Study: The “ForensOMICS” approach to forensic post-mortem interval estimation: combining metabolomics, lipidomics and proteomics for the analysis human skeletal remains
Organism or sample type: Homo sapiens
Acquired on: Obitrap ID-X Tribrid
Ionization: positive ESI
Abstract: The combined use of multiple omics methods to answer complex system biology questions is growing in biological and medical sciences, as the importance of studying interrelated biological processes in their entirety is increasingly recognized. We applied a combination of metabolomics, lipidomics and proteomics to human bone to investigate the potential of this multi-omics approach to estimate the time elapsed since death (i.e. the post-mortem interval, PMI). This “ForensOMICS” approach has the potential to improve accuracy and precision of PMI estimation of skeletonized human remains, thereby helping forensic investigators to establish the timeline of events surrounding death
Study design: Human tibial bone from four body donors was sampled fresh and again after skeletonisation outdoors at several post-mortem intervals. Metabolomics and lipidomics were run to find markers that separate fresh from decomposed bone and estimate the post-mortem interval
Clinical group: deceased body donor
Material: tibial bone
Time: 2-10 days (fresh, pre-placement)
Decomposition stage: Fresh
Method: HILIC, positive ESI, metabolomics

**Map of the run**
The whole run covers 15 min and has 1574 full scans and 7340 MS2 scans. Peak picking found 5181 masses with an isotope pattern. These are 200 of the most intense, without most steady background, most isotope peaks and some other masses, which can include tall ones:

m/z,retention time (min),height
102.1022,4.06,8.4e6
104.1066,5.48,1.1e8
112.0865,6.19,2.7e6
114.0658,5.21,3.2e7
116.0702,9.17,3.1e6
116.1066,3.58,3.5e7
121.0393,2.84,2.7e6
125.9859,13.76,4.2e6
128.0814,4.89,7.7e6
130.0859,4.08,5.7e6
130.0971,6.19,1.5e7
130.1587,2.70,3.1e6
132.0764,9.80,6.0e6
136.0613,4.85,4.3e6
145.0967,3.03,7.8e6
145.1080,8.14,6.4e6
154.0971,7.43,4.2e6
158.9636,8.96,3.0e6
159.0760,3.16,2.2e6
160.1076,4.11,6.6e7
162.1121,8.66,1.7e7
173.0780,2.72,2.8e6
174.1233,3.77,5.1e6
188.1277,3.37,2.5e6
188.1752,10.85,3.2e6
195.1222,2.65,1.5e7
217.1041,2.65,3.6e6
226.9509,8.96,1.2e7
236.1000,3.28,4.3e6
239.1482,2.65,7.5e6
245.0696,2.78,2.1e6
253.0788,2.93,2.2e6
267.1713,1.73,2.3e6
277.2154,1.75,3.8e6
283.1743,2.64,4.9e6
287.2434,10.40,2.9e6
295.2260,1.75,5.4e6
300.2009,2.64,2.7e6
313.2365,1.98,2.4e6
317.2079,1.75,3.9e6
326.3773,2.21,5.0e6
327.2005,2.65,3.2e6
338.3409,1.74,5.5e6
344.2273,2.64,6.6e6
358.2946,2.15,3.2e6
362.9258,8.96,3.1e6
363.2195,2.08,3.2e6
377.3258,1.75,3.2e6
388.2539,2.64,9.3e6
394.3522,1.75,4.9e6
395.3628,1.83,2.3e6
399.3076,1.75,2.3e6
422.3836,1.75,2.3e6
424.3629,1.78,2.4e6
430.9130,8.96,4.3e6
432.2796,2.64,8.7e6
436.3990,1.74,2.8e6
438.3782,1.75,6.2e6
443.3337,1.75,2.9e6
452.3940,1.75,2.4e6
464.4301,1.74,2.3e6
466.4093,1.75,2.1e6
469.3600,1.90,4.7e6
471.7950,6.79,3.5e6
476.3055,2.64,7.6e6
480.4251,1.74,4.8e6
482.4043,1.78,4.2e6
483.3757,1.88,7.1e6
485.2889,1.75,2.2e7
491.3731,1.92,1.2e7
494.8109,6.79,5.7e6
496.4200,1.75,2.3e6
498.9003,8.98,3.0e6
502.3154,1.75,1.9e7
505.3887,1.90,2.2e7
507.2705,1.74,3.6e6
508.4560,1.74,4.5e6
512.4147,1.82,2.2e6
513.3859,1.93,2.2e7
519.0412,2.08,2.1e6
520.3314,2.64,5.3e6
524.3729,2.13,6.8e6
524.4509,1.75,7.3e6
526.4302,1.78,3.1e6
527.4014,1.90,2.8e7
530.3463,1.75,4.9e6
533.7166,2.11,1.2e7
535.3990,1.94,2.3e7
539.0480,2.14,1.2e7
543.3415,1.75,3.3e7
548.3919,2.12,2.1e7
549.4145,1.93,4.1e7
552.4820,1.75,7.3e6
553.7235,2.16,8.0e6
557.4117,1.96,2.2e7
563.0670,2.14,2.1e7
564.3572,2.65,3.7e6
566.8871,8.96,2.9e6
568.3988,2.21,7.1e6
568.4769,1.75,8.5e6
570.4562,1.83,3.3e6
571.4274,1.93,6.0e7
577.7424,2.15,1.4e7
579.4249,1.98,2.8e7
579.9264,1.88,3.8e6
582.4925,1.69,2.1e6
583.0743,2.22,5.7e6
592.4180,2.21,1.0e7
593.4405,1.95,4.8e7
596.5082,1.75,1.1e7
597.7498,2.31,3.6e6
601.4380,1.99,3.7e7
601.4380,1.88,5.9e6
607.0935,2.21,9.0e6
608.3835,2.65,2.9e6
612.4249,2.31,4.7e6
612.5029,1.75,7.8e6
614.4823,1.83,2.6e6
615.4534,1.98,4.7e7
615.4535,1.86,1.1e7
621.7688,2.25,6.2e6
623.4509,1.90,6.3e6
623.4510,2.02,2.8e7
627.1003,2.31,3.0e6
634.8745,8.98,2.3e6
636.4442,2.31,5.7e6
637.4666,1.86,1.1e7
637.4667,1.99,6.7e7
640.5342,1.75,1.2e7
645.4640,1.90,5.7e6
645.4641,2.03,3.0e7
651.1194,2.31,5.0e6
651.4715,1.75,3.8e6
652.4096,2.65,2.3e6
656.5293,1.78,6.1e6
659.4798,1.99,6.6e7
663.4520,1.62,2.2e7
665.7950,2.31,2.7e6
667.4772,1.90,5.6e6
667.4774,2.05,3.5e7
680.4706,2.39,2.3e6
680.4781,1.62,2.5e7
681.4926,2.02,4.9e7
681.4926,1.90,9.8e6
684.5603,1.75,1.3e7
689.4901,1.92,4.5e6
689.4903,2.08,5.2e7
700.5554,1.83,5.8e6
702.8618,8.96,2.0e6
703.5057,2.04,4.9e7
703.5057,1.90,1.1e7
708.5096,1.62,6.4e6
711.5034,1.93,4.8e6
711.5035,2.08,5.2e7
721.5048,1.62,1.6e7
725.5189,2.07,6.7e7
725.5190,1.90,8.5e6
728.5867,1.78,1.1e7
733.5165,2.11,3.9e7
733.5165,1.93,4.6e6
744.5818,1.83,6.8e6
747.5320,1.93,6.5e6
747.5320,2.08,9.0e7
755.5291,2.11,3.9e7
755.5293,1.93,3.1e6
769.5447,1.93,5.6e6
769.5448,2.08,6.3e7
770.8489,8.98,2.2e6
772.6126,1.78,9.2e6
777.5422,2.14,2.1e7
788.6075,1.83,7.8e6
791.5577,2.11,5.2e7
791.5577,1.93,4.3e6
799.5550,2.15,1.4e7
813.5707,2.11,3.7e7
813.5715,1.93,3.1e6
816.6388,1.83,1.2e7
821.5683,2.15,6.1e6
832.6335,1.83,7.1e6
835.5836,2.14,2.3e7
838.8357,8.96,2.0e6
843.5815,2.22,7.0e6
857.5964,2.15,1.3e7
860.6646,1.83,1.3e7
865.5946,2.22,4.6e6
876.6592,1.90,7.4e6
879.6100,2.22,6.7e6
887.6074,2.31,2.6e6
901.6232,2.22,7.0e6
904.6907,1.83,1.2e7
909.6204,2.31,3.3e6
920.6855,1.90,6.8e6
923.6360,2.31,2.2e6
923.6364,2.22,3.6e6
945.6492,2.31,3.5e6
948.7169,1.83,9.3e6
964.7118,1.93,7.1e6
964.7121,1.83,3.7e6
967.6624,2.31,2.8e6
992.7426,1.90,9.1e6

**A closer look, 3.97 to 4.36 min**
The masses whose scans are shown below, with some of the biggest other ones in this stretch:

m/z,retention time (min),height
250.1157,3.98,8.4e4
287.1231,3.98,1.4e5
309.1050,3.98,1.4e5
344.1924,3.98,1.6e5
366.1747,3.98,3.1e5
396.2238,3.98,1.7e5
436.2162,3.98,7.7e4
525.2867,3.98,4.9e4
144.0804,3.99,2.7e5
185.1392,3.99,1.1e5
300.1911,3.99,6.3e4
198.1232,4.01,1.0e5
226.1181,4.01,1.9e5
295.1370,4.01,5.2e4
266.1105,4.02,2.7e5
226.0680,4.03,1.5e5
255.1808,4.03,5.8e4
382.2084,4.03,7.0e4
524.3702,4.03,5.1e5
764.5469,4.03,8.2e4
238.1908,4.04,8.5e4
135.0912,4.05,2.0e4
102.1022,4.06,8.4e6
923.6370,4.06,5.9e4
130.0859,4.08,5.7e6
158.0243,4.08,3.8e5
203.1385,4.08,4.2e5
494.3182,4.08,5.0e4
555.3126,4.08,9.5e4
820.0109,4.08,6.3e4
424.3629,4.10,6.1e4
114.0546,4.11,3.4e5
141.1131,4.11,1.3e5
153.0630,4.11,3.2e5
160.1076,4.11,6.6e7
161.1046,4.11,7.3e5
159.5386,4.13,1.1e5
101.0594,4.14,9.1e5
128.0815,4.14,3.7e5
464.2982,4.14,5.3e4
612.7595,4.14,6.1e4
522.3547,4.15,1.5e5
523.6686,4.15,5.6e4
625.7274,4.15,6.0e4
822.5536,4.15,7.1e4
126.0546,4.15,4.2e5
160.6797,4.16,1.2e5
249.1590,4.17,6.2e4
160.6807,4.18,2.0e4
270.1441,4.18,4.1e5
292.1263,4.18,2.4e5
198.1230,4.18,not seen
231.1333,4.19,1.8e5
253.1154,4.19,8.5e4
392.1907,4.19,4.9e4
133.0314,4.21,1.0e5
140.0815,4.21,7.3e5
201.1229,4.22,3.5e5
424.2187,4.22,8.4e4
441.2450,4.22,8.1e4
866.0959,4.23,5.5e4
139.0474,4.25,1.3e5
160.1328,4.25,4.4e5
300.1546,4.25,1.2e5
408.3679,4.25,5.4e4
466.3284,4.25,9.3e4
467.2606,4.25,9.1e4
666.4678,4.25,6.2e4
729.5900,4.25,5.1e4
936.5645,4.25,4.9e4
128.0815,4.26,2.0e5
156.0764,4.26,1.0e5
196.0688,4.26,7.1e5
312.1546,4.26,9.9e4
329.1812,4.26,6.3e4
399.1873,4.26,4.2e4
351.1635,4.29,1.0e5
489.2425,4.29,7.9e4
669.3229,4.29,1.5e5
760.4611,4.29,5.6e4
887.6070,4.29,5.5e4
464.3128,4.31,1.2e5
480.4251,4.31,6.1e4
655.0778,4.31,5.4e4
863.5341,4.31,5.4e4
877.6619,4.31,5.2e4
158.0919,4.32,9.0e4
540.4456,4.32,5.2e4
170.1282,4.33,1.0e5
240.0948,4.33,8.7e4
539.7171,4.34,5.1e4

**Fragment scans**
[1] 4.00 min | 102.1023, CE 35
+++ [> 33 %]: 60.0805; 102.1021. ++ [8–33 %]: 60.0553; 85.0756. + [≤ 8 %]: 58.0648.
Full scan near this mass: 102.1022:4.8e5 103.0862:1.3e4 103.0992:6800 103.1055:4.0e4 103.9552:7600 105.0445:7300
[M+H]+ of C4H11N3; best candidate, uncertain: 2-propylguanidine, CCCN=C(N)N. Confidence 0.53. Likely class: Organonitrogen compounds.
Possible structures for C4H11N3 [M+H]+ (probability): 2-propylguanidine, CCCN=C(N)N (0.53); not listed (0.47)
Fragment ions: 60.0805 C3H10N+ (CH2N2 lost); 85.0756 C4H9N2+ (NH3 lost); 102.1021 C4H12N3+ precursor

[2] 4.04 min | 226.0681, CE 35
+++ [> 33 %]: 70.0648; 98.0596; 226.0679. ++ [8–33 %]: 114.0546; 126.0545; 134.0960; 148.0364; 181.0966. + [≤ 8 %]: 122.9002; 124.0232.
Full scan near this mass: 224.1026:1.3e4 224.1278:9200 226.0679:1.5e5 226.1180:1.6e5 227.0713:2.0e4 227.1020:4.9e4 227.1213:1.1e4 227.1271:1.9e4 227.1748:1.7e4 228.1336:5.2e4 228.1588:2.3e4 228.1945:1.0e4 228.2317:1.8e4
Not annotated. The spectrum may be mixed.

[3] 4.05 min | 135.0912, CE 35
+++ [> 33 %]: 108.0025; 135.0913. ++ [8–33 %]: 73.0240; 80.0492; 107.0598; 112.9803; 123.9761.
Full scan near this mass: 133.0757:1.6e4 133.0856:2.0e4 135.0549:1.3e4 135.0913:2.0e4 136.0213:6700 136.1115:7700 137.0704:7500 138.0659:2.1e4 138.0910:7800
Composition C8H11N2+; not identified further. A better scan would help confirm this.

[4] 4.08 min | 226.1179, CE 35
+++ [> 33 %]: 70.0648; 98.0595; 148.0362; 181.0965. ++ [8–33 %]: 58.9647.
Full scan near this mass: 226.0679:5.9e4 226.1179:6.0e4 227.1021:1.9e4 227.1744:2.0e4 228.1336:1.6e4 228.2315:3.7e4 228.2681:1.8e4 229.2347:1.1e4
Ion formula probably C10H16N3O3+. Confidence 0.83. Likely class: Carboxylic acids and derivatives.
Possible structures for C10H15N3O3 [M+H]+ (probability): CC1NC(=O)C2CCCN2C(=O)CNC1=O (in silico) (0.15); NC(=O)C1CCC(=O)N2CCCC2C(=O)N1 (0.04); not listed (0.81)
Fragment ions: 70.0648 C4H8N+; 98.0595 C5H8NO+; 181.0965 C9H13N2O2+ (CH3NO lost)

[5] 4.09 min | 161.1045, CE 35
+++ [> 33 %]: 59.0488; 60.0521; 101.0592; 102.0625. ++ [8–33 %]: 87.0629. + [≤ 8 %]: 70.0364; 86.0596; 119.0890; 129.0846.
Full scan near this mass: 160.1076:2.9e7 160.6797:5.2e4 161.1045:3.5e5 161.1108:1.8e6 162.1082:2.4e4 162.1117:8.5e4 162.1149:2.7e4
Unassigned. The spectrum may be mixed.

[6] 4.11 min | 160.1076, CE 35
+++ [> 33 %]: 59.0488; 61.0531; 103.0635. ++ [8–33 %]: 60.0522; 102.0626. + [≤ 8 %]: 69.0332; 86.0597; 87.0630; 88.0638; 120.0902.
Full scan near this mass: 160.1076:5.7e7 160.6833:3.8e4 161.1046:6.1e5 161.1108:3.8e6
Likely formula C6H13N3O2 ([M+H]+, ion C6H14N3O2+).

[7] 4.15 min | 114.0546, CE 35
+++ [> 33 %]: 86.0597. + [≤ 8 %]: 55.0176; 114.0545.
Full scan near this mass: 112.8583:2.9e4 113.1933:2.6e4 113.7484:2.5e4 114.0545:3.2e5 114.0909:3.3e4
Composition C5H8NO2+; not identified further. Confidence 1.00.
Possible structures (probability): 5-aminolevulinic acid, NCC(=O)CCC(=O)O as [M+H-H2O]+ (0.22); N=C1CCCC(=O)O1 as [M+H]+ (in silico) (0.08); Glutarimide, O=C1CCCC(=O)N1 as [M+H]+ (0.07); not listed (0.63)
Fragment ions: 55.0176 C3H3O+ (C2H5NO lost); 86.0597 C4H8NO+ (CO lost); 114.0545 C5H8NO2+ precursor

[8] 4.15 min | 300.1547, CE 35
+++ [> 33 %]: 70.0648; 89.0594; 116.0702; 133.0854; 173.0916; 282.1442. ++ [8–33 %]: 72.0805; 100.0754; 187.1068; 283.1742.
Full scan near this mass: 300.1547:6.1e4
Likely formula C13H21N3O5 ([M+H]+, ion C13H22N3O5+). Confidence 0.98. Likely class: Carboxylic acids and derivatives.
Possible structures for C13H21N3O5 [M+H]+ (probability): CC(C)C(NC=O)C(=O)NCC(=O)N1CCCC1C(=O)O (in silico) (0.17); not listed (0.83)
Fragment ions: 70.0648 C4H8N+; 72.0805 C4H10N+; 89.0594 C4H9O2+; 100.0754 C5H10NO+; 116.0702 C5H10NO2+; 133.0854 C6H13O3+; 173.0916 C7H13N2O3+; 187.1068 C8H15N2O3+; 282.1442 C13H20N3O4+ (H2O lost)

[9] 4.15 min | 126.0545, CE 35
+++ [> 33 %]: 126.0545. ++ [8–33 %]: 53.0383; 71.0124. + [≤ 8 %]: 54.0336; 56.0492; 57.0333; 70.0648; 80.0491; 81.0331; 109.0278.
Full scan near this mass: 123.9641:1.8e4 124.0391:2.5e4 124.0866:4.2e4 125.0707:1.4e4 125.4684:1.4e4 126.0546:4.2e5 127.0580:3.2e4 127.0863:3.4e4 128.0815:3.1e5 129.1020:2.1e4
Likely formula C6H7NO2 ([M+H]+, ion C6H8NO2+). Confidence 0.99.
Possible structures for C6H7NO2 [M+H]+ (probability): 2-methyl-4H-1,4-oxazepin-5-one, CC1=CNC(=O)C=CO1 (0.06); Cc1occc(=O)c1N (in silico) (0.04); Cc1c(N)occc1=O (in silico) (0.03); not listed (0.87)
Fragment ions: 53.0383 C4H5+ (C2H3NO2 lost); 54.0336 C3H4N+ (C3H4O2 lost); 56.0492 C3H6N+ (C3H2O2 lost); 57.0333 C3H5O+ (C3H3NO lost); 70.0648 C4H8N+ (C2O2 lost); 71.0124 C3H3O2+ (C3H5N lost); 80.0491 C5H6N+ (CH2O2 lost); 81.0331 C5H5O+ (CH3NO lost); 109.0278 C6H5O2+ (NH3 lost); 126.0545 C6H8NO2+ precursor

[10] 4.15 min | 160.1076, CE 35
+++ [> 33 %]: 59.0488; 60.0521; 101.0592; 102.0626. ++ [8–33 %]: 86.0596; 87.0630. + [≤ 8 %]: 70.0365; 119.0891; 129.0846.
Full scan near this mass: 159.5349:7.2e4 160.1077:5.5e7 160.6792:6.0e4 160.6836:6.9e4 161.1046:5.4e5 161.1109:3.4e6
Likely formula C6H13N3O2 ([M+H]+, ion C6H14N3O2+). Much of the strong signal is not assigned to this ion.

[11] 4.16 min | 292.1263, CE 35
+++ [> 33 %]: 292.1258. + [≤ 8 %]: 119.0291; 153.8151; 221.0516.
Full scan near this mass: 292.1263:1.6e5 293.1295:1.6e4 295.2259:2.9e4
Ion formula probably C12H19N3NaO4+. A better scan would help confirm this.

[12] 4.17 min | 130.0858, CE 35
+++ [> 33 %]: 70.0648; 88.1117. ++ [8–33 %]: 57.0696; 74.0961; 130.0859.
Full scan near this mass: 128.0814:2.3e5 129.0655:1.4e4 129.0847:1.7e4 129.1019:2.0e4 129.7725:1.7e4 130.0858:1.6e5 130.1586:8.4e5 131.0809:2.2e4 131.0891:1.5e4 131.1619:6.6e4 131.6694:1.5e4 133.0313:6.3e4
Likely formula C6H11NO2 ([M+H]+, ion C6H12NO2+). Confidence 0.94.
Fragment ions: 57.0696 C4H9+ (C2H3NO2 lost); 70.0648 C4H8N+ (C2H4O2 lost); 74.0961 C4H12N+ (C2O2 lost); 130.0859 C6H12NO2+ precursor

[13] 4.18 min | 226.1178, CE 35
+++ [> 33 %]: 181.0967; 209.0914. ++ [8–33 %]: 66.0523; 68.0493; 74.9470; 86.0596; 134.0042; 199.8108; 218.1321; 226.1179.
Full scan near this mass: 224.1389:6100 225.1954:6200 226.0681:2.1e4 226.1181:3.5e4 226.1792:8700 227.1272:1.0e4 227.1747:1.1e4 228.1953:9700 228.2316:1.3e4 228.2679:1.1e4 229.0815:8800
Likely formula C10H15N3O3 ([M+H]+, ion C10H16N3O3+). Confidence 0.73. Likely class: Carboxylic acids and derivatives.
Fragment ions: 68.0493 C4H6N+; 86.0596 C4H8NO+; 181.0967 C9H13N2O2+ (CH3NO lost); 209.0914 C10H13N2O3+ (NH3 lost); 226.1179 C10H16N3O3+ precursor

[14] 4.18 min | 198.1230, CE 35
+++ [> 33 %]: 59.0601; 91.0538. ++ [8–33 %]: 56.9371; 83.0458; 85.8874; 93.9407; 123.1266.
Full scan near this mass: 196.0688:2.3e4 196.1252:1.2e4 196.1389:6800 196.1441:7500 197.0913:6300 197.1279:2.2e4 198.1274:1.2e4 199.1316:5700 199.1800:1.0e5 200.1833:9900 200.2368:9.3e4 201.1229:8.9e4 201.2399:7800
Ion formula probably C9H16N3O2+. Confidence 0.51.
Fragment ions: 59.0601 C2H7N2+; 91.0538 C7H7+

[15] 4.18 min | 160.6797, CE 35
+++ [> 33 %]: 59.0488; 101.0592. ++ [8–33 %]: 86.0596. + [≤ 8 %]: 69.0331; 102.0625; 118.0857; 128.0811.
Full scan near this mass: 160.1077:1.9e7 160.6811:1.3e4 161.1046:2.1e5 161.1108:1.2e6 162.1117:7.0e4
No confident match or formula. The spectrum may be mixed.

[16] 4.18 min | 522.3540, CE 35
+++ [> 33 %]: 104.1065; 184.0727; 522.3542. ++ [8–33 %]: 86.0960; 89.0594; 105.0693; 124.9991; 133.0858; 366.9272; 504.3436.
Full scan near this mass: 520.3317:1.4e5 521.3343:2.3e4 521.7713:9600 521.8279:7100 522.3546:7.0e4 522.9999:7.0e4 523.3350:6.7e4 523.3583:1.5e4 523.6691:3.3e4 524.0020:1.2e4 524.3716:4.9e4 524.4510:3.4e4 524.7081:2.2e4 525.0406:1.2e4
Level 3: C26H52NO7P | [M+H]+ | LPC 18:1 or isomer.
Fragment ions: 86.0960 C5H12N+; 104.1065 C5H14NO+; 124.9991 C2H6O4P+; 184.0727 C5H15NO4P+; 504.3436 C26H51NO6P+ (H2O lost); 522.3542 C26H53NO7P+ precursor

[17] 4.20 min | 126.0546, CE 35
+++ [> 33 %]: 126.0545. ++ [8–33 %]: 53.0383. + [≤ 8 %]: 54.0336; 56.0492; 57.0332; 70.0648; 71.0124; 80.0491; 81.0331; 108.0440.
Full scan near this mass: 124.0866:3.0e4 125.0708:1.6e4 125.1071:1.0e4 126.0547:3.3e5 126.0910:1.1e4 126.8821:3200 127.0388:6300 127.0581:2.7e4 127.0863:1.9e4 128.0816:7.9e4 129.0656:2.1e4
Composition C6H8NO2+; not identified further. Confidence 1.00.
Fragment ions: 53.0383 C4H5+ (C2H3NO2 lost); 54.0336 C3H4N+ (C3H4O2 lost); 56.0492 C3H6N+ (C3H2O2 lost); 57.0332 C3H5O+ (C3H3NO lost); 70.0648 C4H8N+ (C2O2 lost); 71.0124 C3H3O2+ (C3H5N lost); 80.0491 C5H6N+ (CH2O2 lost); 81.0331 C5H5O+ (CH3NO lost); 108.0440 C6H6NO+ (H2O lost); 126.0545 C6H8NO2+ precursor

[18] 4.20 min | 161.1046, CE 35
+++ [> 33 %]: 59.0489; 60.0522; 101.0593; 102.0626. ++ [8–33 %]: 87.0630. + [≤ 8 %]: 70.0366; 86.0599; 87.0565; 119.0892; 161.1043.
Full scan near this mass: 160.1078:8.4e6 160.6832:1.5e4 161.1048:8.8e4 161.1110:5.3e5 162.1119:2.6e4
No confident match or formula. The spectrum may be mixed.

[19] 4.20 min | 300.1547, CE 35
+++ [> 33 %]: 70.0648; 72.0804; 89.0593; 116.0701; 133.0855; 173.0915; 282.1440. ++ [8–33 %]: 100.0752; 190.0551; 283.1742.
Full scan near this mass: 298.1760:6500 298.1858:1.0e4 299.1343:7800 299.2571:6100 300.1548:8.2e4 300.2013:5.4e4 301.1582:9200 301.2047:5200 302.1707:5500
Likely formula C13H21N3O5 ([M+H]+, ion C13H22N3O5+). Confidence 0.98. Likely class: Carboxylic acids and derivatives.
Possible structures for C13H21N3O5 [M+H]+ (probability): CC(C)C(NC=O)C(=O)NCC(=O)N1CCCC1C(=O)O (in silico) (0.17); not listed (0.83)
Fragment ions: 70.0648 C4H8N+; 72.0804 C4H10N+; 89.0593 C4H9O2+; 100.0752 C5H10NO+; 116.0701 C5H10NO2+; 133.0855 C6H13O3+; 173.0915 C7H13N2O3+; 282.1440 C13H20N3O4+ (H2O lost)

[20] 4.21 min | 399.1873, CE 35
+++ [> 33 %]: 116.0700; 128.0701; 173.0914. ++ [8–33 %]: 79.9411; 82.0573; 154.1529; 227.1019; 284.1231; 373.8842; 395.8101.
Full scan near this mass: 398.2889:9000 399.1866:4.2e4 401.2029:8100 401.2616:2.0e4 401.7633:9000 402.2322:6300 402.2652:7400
Likely formula C17H26N4O7 ([M+H]+, ion C17H27N4O7+). Confidence 0.79. Likely class: Polypeptides.
Fragment ions: 116.0700 C5H10NO2+; 128.0701 C6H10NO2+; 173.0914 C7H13N2O3+; 227.1019 C10H15N2O4+; 284.1231 C12H18N3O5+

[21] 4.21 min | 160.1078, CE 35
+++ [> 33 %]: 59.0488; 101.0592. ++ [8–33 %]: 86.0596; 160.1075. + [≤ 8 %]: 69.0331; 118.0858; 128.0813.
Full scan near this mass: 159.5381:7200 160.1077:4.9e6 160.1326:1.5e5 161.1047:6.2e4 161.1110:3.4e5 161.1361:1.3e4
Likely formula C6H13N3O2 ([M+H]+, ion C6H14N3O2+). Confidence 1.00. Likely class: Carboxylic acids and derivatives.
Possible structures for C6H13N3O2 [M+H]+ (probability): Guanidinobutyric acid methyl ester, COC(=O)CCCNC(=N)N (0.49); not listed (0.51)
Fragment ions: 59.0488 C3H7O+; 86.0596 C4H8NO+ (C2H6N2O lost); 101.0592 C5H9O2+ (CH5N3 lost); 118.0858 C5H12NO2+ (CH2N2 lost); 160.1075 C6H14N3O2+ precursor

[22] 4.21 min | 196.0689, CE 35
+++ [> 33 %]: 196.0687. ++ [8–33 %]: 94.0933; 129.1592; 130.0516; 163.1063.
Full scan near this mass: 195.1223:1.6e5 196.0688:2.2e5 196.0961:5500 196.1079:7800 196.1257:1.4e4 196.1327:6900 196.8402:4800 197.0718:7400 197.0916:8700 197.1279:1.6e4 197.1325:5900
Ion formula probably C6H11N3NaO3+. Another ion of the same compound would help confirm this.

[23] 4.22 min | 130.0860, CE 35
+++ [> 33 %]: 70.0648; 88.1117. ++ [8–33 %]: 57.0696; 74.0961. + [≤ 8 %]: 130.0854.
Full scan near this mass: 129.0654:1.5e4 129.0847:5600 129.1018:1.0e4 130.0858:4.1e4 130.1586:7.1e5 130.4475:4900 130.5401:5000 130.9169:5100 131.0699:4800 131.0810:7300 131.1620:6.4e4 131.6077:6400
Composition C6H12NO2+; not identified further. A better scan would help confirm this. The spectrum may be mixed.

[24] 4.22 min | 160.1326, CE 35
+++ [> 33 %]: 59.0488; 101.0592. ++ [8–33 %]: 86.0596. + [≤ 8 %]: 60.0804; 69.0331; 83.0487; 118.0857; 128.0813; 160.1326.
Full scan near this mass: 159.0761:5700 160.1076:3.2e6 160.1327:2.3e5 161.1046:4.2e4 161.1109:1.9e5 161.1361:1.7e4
Composition C8H18NO2+; not identified further. Confidence 1.00.
Fragment ions: 59.0488 C3H7O+; 69.0331 C4H5O+; 83.0487 C5H7O+; 86.0596 C4H8NO+ (C4H10O lost); 101.0592 C5H9O2+ (C3H9N lost); 118.0857 C5H12NO2+ (C3H6 lost); 160.1326 C8H18NO2+ precursor

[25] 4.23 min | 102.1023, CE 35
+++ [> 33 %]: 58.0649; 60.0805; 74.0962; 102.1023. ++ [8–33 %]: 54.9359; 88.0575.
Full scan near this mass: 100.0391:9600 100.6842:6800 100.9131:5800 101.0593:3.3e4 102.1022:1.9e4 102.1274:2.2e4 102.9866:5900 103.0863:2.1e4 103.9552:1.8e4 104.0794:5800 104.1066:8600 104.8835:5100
Likely formula C4H11N3 ([M+H]+, ion C4H12N3+). Confidence 0.81. The spectrum may be mixed.
Fragment ions: 58.0649 C3H8N+ (CH4N2 lost); 60.0805 C3H10N+ (CH2N2 lost); 102.1023 C4H12N3+ precursor

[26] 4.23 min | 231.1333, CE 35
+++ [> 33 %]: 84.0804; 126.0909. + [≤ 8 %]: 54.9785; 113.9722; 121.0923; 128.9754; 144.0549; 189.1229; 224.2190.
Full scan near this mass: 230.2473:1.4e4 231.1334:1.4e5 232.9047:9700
Likely N,N'-Diacetyl-lysine, CC(=O)NCCCCC(NC(C)=O)C(=O)O (C10H18N2O4, [M+H]+). Confidence 0.77. Likely class: Carboxylic acids and derivatives.
Possible structures for C10H18N2O4 [M+H]+ (probability): N,N'-Diacetyl-lysine, CC(=O)NCCCCC(NC(C)=O)C(=O)O (0.77); not listed (0.23)
Fragment ions: 84.0804 C5H10N+; 126.0909 C7H12NO+; 189.1229 C8H17N2O3+ (C2H2O lost)

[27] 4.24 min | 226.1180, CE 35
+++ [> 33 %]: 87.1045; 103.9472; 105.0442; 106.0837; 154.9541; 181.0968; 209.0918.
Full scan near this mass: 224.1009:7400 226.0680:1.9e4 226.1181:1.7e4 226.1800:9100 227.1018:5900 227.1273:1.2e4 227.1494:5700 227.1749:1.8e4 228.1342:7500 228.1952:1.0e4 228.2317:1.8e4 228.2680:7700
Ion formula probably C10H16N3O3+. Confidence 0.74. The spectrum may be mixed.
Fragment ions: 105.0442 C6H5N2+; 181.0968 C9H13N2O2+ (CH3NO lost); 209.0918 C10H13N2O3+ (NH3 lost)

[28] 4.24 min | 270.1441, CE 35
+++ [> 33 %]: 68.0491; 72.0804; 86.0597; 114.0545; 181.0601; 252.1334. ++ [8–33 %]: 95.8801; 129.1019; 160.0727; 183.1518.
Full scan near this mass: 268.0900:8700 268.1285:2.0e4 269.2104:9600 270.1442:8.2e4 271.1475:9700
Likely formula C12H19N3O4 ([M+H]+, ion C12H20N3O4+). Confidence 0.93. Likely class: Carboxylic acids and derivatives.
Fragment ions: 68.0491 C4H6N+; 72.0804 C4H10N+; 86.0597 C4H8NO+; 114.0545 C5H8NO2+; 129.1019 C6H13N2O+; 181.0601 C8H9N2O3+ (C4H11NO lost); 252.1334 C12H18N3O3+ (H2O lost)

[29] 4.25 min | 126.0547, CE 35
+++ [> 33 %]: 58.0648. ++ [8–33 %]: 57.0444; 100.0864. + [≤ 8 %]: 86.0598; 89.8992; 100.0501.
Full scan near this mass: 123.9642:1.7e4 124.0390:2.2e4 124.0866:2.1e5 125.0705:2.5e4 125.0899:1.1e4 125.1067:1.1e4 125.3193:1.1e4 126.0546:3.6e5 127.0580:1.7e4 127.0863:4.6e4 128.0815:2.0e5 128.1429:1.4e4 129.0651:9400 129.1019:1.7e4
Likely formula C6H7NO2 ([M+H]+, ion C6H8NO2+). Confidence 0.83.
Possible structures for C6H7NO2 [M+H]+ (probability): N-Ethylmaleimide, CCN1C(=O)C=CC1=O (0.27); not listed (0.73)

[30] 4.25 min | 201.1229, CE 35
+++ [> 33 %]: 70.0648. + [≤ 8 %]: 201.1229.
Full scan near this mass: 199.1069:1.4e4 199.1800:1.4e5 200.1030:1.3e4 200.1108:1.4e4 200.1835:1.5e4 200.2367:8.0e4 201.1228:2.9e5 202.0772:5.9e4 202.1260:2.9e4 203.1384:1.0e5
Composition C9H17N2O3+; not identified further. Confidence 0.98. Likely class: Carboxylic acids and derivatives.
Fragment ions: 70.0648 C4H8N+; 201.1229 C9H17N2O3+ precursor

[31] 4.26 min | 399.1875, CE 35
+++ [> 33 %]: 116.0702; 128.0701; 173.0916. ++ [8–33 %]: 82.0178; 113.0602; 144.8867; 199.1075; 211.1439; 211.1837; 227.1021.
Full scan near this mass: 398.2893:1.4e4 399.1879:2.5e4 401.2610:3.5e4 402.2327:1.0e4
Likely formula C17H26N4O7 ([M+H]+, ion C17H27N4O7+). Confidence 0.79. Likely class: Polypeptides.
Fragment ions: 116.0702 C5H10NO2+; 128.0701 C6H10NO2+; 173.0916 C7H13N2O3+; 199.1075 C9H15N2O3+; 211.1439 C11H19N2O2+; 227.1021 C10H15N2O4+

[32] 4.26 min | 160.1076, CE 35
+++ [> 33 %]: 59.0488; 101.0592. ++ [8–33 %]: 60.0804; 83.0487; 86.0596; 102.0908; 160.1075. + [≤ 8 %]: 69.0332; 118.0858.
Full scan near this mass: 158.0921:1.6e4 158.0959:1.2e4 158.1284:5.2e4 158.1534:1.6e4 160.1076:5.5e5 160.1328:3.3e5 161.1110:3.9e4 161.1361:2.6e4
Likely formula C6H13N3O2 ([M+H]+, ion C6H14N3O2+). Confidence 0.98. Likely class: Carboxylic acids and derivatives.
Possible structures for C6H13N3O2 [M+H]+ (probability): Guanidinobutyric acid methyl ester, COC(=O)CCCNC(=N)N (0.48); not listed (0.52)
Fragment ions: 59.0488 C3H7O+; 60.0804 C3H10N+; 83.0487 C5H7O+ (CH7N3O lost); 86.0596 C4H8NO+ (C2H6N2O lost); 101.0592 C5H9O2+ (CH5N3 lost); 102.0908 C5H12NO+ (CH2N2O lost); 160.1075 C6H14N3O2+ precursor

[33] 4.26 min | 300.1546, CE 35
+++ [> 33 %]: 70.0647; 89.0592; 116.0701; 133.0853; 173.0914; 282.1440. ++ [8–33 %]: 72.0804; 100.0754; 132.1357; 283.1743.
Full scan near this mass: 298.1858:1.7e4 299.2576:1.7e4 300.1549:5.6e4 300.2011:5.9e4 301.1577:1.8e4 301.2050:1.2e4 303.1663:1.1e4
Likely formula C13H21N3O5 ([M+H]+, ion C13H22N3O5+). Confidence 0.98. Likely class: Carboxylic acids and derivatives.
Possible structures for C13H21N3O5 [M+H]+ (probability): CC(C)C(NC=O)C(=O)NCC(=O)N1CCCC1C(=O)O (in silico) (0.17); not listed (0.83)
Fragment ions: 70.0647 C4H8N+; 72.0804 C4H10N+; 89.0592 C4H9O2+; 100.0754 C5H10NO+; 116.0701 C5H10NO2+; 133.0853 C6H13O3+; 173.0914 C7H13N2O3+; 282.1440 C13H20N3O4+ (H2O lost)

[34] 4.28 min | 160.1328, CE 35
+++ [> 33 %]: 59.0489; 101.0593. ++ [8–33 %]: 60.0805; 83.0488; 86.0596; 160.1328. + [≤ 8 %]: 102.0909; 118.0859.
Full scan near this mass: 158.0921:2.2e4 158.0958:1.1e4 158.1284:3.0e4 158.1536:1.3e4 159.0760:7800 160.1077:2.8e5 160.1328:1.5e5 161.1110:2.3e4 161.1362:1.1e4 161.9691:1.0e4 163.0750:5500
Composition C8H18NO2+; not identified further. Confidence 1.00.
Fragment ions: 59.0489 C3H7O+; 60.0805 C3H10N+; 83.0488 C5H7O+; 86.0596 C4H8NO+ (C4H10O lost); 101.0593 C5H9O2+ (C3H9N lost); 102.0909 C5H12NO+ (C3H6O lost); 118.0859 C5H12NO2+ (C3H6 lost); 160.1328 C8H18NO2+ precursor

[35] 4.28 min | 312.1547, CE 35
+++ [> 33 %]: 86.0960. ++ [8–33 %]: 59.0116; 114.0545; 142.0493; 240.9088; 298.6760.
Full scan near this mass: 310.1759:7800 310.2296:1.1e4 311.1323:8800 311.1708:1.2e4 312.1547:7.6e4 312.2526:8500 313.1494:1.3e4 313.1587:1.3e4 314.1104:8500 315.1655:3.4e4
Ion formula probably C14H22N3O5+. Confidence 0.85.
Fragment ions: 59.0116 C2H3O2+; 86.0960 C5H12N+; 114.0545 C5H8NO2+; 142.0493 C6H8NO3+

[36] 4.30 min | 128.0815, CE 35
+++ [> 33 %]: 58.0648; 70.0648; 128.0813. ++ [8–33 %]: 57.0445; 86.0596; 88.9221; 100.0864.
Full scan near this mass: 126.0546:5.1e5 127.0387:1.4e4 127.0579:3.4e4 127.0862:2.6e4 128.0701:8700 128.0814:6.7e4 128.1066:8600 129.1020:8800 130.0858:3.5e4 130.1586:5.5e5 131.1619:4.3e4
Likely formula C5H9N3O ([M+H]+, ion C5H10N3O+). Confidence 0.83.
Fragment ions: 57.0445 C2H5N2+ (C3H5NO lost); 58.0648 C3H8N+ (C2H2N2O lost); 70.0648 C4H8N+ (CH2N2O lost); 86.0596 C4H8NO+ (CH2N2 lost); 100.0864 C4H10N3+ (CO lost); 128.0813 C5H10N3O+ precursor

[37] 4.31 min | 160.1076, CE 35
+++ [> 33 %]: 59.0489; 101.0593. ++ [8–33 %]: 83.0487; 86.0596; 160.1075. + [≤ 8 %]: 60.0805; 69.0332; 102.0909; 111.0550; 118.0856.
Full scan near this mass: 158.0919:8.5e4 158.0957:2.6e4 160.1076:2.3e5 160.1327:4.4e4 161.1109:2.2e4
Likely formula C6H13N3O2 ([M+H]+, ion C6H14N3O2+). Confidence 0.98.
Possible structures for C6H13N3O2 [M+H]+ (probability): Guanidinobutyric acid methyl ester, COC(=O)CCCNC(=N)N (0.49); not listed (0.51)
Fragment ions: 59.0489 C3H7O+; 60.0805 C3H10N+; 69.0332 C4H5O+ (C2H9N3O lost); 83.0487 C5H7O+ (CH7N3O lost); 86.0596 C4H8NO+ (C2H6N2O lost); 101.0593 C5H9O2+ (CH5N3 lost); 102.0909 C5H12NO+ (CH2N2O lost); 111.0550 C5H7N2O+; 118.0856 C5H12NO2+ (CH2N2 lost); 160.1075 C6H14N3O2+ precursor

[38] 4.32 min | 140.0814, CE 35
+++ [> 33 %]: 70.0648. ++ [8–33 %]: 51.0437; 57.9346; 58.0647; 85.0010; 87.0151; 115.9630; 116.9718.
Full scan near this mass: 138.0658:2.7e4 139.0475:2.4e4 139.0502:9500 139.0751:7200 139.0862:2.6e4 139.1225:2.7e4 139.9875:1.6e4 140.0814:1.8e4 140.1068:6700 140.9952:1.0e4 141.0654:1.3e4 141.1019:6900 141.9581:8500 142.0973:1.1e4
Composition C6H10N3O+; not identified further. A better scan would help confirm this. Confidence 0.96. The spectrum may be mixed.
Fragment ions: 58.0647 C3H8N+ (C3H2N2O lost); 70.0648 C4H8N+ (C2H2N2O lost)

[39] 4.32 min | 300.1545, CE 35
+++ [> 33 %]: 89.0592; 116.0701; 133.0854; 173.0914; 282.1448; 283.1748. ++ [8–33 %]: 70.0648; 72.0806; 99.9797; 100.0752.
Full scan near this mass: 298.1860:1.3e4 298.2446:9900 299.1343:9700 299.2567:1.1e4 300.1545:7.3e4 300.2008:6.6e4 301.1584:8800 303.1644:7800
Likely formula C13H21N3O5 ([M+H]+, ion C13H22N3O5+). Confidence 0.97.
Possible structures for C13H21N3O5 [M+H]+ (probability): CC(C)C(NC=O)C(=O)NCC(=O)N1CCCC1C(=O)O (in silico) (0.17); not listed (0.83)
Fragment ions: 70.0648 C4H8N+; 72.0806 C4H10N+; 89.0592 C4H9O2+; 100.0752 C5H10NO+; 116.0701 C5H10NO2+; 133.0854 C6H13O3+; 173.0914 C7H13N2O3+

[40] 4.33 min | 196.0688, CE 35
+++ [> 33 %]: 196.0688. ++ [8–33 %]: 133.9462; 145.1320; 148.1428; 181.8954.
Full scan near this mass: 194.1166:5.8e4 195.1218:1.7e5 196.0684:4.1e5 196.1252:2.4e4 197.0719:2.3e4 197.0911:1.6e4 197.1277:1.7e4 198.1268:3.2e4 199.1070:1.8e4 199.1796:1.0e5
Composition C6H11N3NaO3+; not identified further. Another ion of the same compound would help confirm this.

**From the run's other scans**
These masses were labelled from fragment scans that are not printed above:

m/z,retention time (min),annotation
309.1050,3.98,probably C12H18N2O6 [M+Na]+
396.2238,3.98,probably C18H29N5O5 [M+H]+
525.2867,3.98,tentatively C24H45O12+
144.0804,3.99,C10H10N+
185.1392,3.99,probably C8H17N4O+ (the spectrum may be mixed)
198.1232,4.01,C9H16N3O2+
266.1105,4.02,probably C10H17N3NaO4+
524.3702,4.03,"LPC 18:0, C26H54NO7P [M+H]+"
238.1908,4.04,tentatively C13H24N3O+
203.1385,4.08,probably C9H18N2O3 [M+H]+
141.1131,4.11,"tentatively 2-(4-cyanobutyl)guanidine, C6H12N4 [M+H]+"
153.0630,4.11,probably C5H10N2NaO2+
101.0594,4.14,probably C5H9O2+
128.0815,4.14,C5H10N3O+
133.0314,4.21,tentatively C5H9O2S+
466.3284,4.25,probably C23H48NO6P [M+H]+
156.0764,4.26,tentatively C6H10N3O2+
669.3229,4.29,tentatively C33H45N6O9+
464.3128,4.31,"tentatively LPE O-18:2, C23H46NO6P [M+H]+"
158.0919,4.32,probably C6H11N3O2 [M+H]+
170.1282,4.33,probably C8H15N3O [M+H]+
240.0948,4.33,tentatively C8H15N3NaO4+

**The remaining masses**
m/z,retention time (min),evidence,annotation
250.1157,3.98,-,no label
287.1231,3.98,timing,probably [M+H]+ of the molecule that gives 309.1050 (C12H18N2O6)
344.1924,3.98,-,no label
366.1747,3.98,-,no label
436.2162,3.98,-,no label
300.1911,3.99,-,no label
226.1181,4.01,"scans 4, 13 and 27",probably C10H15N3O3 [M+H]+
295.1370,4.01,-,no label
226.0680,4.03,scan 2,no label
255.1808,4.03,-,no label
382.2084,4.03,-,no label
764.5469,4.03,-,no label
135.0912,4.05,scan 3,probably C8H11N2+
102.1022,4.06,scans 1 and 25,"tentatively 2-propylguanidine, C4H11N3 [M+H]+"
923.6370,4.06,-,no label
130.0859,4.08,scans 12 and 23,probably C6H11NO2 [M+H]+
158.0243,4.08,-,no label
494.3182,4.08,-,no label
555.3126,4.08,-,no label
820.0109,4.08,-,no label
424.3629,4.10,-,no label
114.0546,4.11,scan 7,C5H8NO2+
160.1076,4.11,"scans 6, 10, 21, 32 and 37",probably C6H13N3O2 [M+H]+
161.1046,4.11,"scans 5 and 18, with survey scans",probably an isotope peak of 160.1076
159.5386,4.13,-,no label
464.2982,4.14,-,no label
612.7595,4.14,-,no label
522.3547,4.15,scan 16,"tentatively LPC 18:1 or an isomer, C26H52NO7P [M+H]+"
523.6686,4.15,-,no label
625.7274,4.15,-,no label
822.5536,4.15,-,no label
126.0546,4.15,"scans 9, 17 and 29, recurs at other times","probably C6H7NO2 [M+H]+ (perhaps background, or a peak's tail)"
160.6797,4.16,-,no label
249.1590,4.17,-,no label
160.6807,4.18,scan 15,no label
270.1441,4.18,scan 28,probably C12H19N3O4 [M+H]+
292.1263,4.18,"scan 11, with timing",probably [M+Na]+ of the molecule that gives 270.1441 (C12H19N3O4)
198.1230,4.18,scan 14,"tentatively C9H16N3O2+ (not in the survey scan, so doubtful)"
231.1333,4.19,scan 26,"likely N,N'-Diacetyl-lysine, C10H18N2O4 [M+H]+"
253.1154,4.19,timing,"probably [M+Na]+ of the molecule that gives 231.1333 (likely N,N'-Diacetyl-lysine)"
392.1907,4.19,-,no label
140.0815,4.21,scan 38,probably C6H10N3O+ (the spectrum may be mixed)
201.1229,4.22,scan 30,C9H17N2O3+
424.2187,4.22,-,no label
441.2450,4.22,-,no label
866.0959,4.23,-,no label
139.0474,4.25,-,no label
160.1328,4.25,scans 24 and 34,C8H18NO2+
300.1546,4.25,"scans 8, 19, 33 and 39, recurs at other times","probably C13H21N3O5 [M+H]+ (perhaps background, or a peak's tail)"
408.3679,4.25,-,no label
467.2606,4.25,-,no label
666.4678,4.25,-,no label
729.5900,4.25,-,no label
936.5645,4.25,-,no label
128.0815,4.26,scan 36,probably C5H9N3O [M+H]+
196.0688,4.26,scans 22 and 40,tentatively C6H11N3NaO3+
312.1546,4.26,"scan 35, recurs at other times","tentatively C14H22N3O5+ (perhaps background, or a peak's tail)"
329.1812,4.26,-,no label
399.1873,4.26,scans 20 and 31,probably C17H26N4O7 [M+H]+
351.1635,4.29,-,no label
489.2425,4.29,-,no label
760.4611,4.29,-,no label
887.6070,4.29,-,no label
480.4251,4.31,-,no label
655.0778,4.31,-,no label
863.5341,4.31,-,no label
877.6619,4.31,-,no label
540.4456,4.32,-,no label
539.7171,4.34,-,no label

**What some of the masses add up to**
- At 3.98 min, 2 masses probably come from one molecule, C12H18N2O6: 309.1050 [M+Na]+ and 287.1231 [M+H]+.
- At 4.18 min, 2 masses probably come from one molecule, C12H19N3O4: 270.1441 [M+H]+ and 292.1263 [M+Na]+.
- At 4.19 min, 2 masses probably come from one molecule, likely N,N'-Diacetyl-lysine (C10H18N2O4): 231.1333 [M+H]+ and 253.1154 [M+Na]+.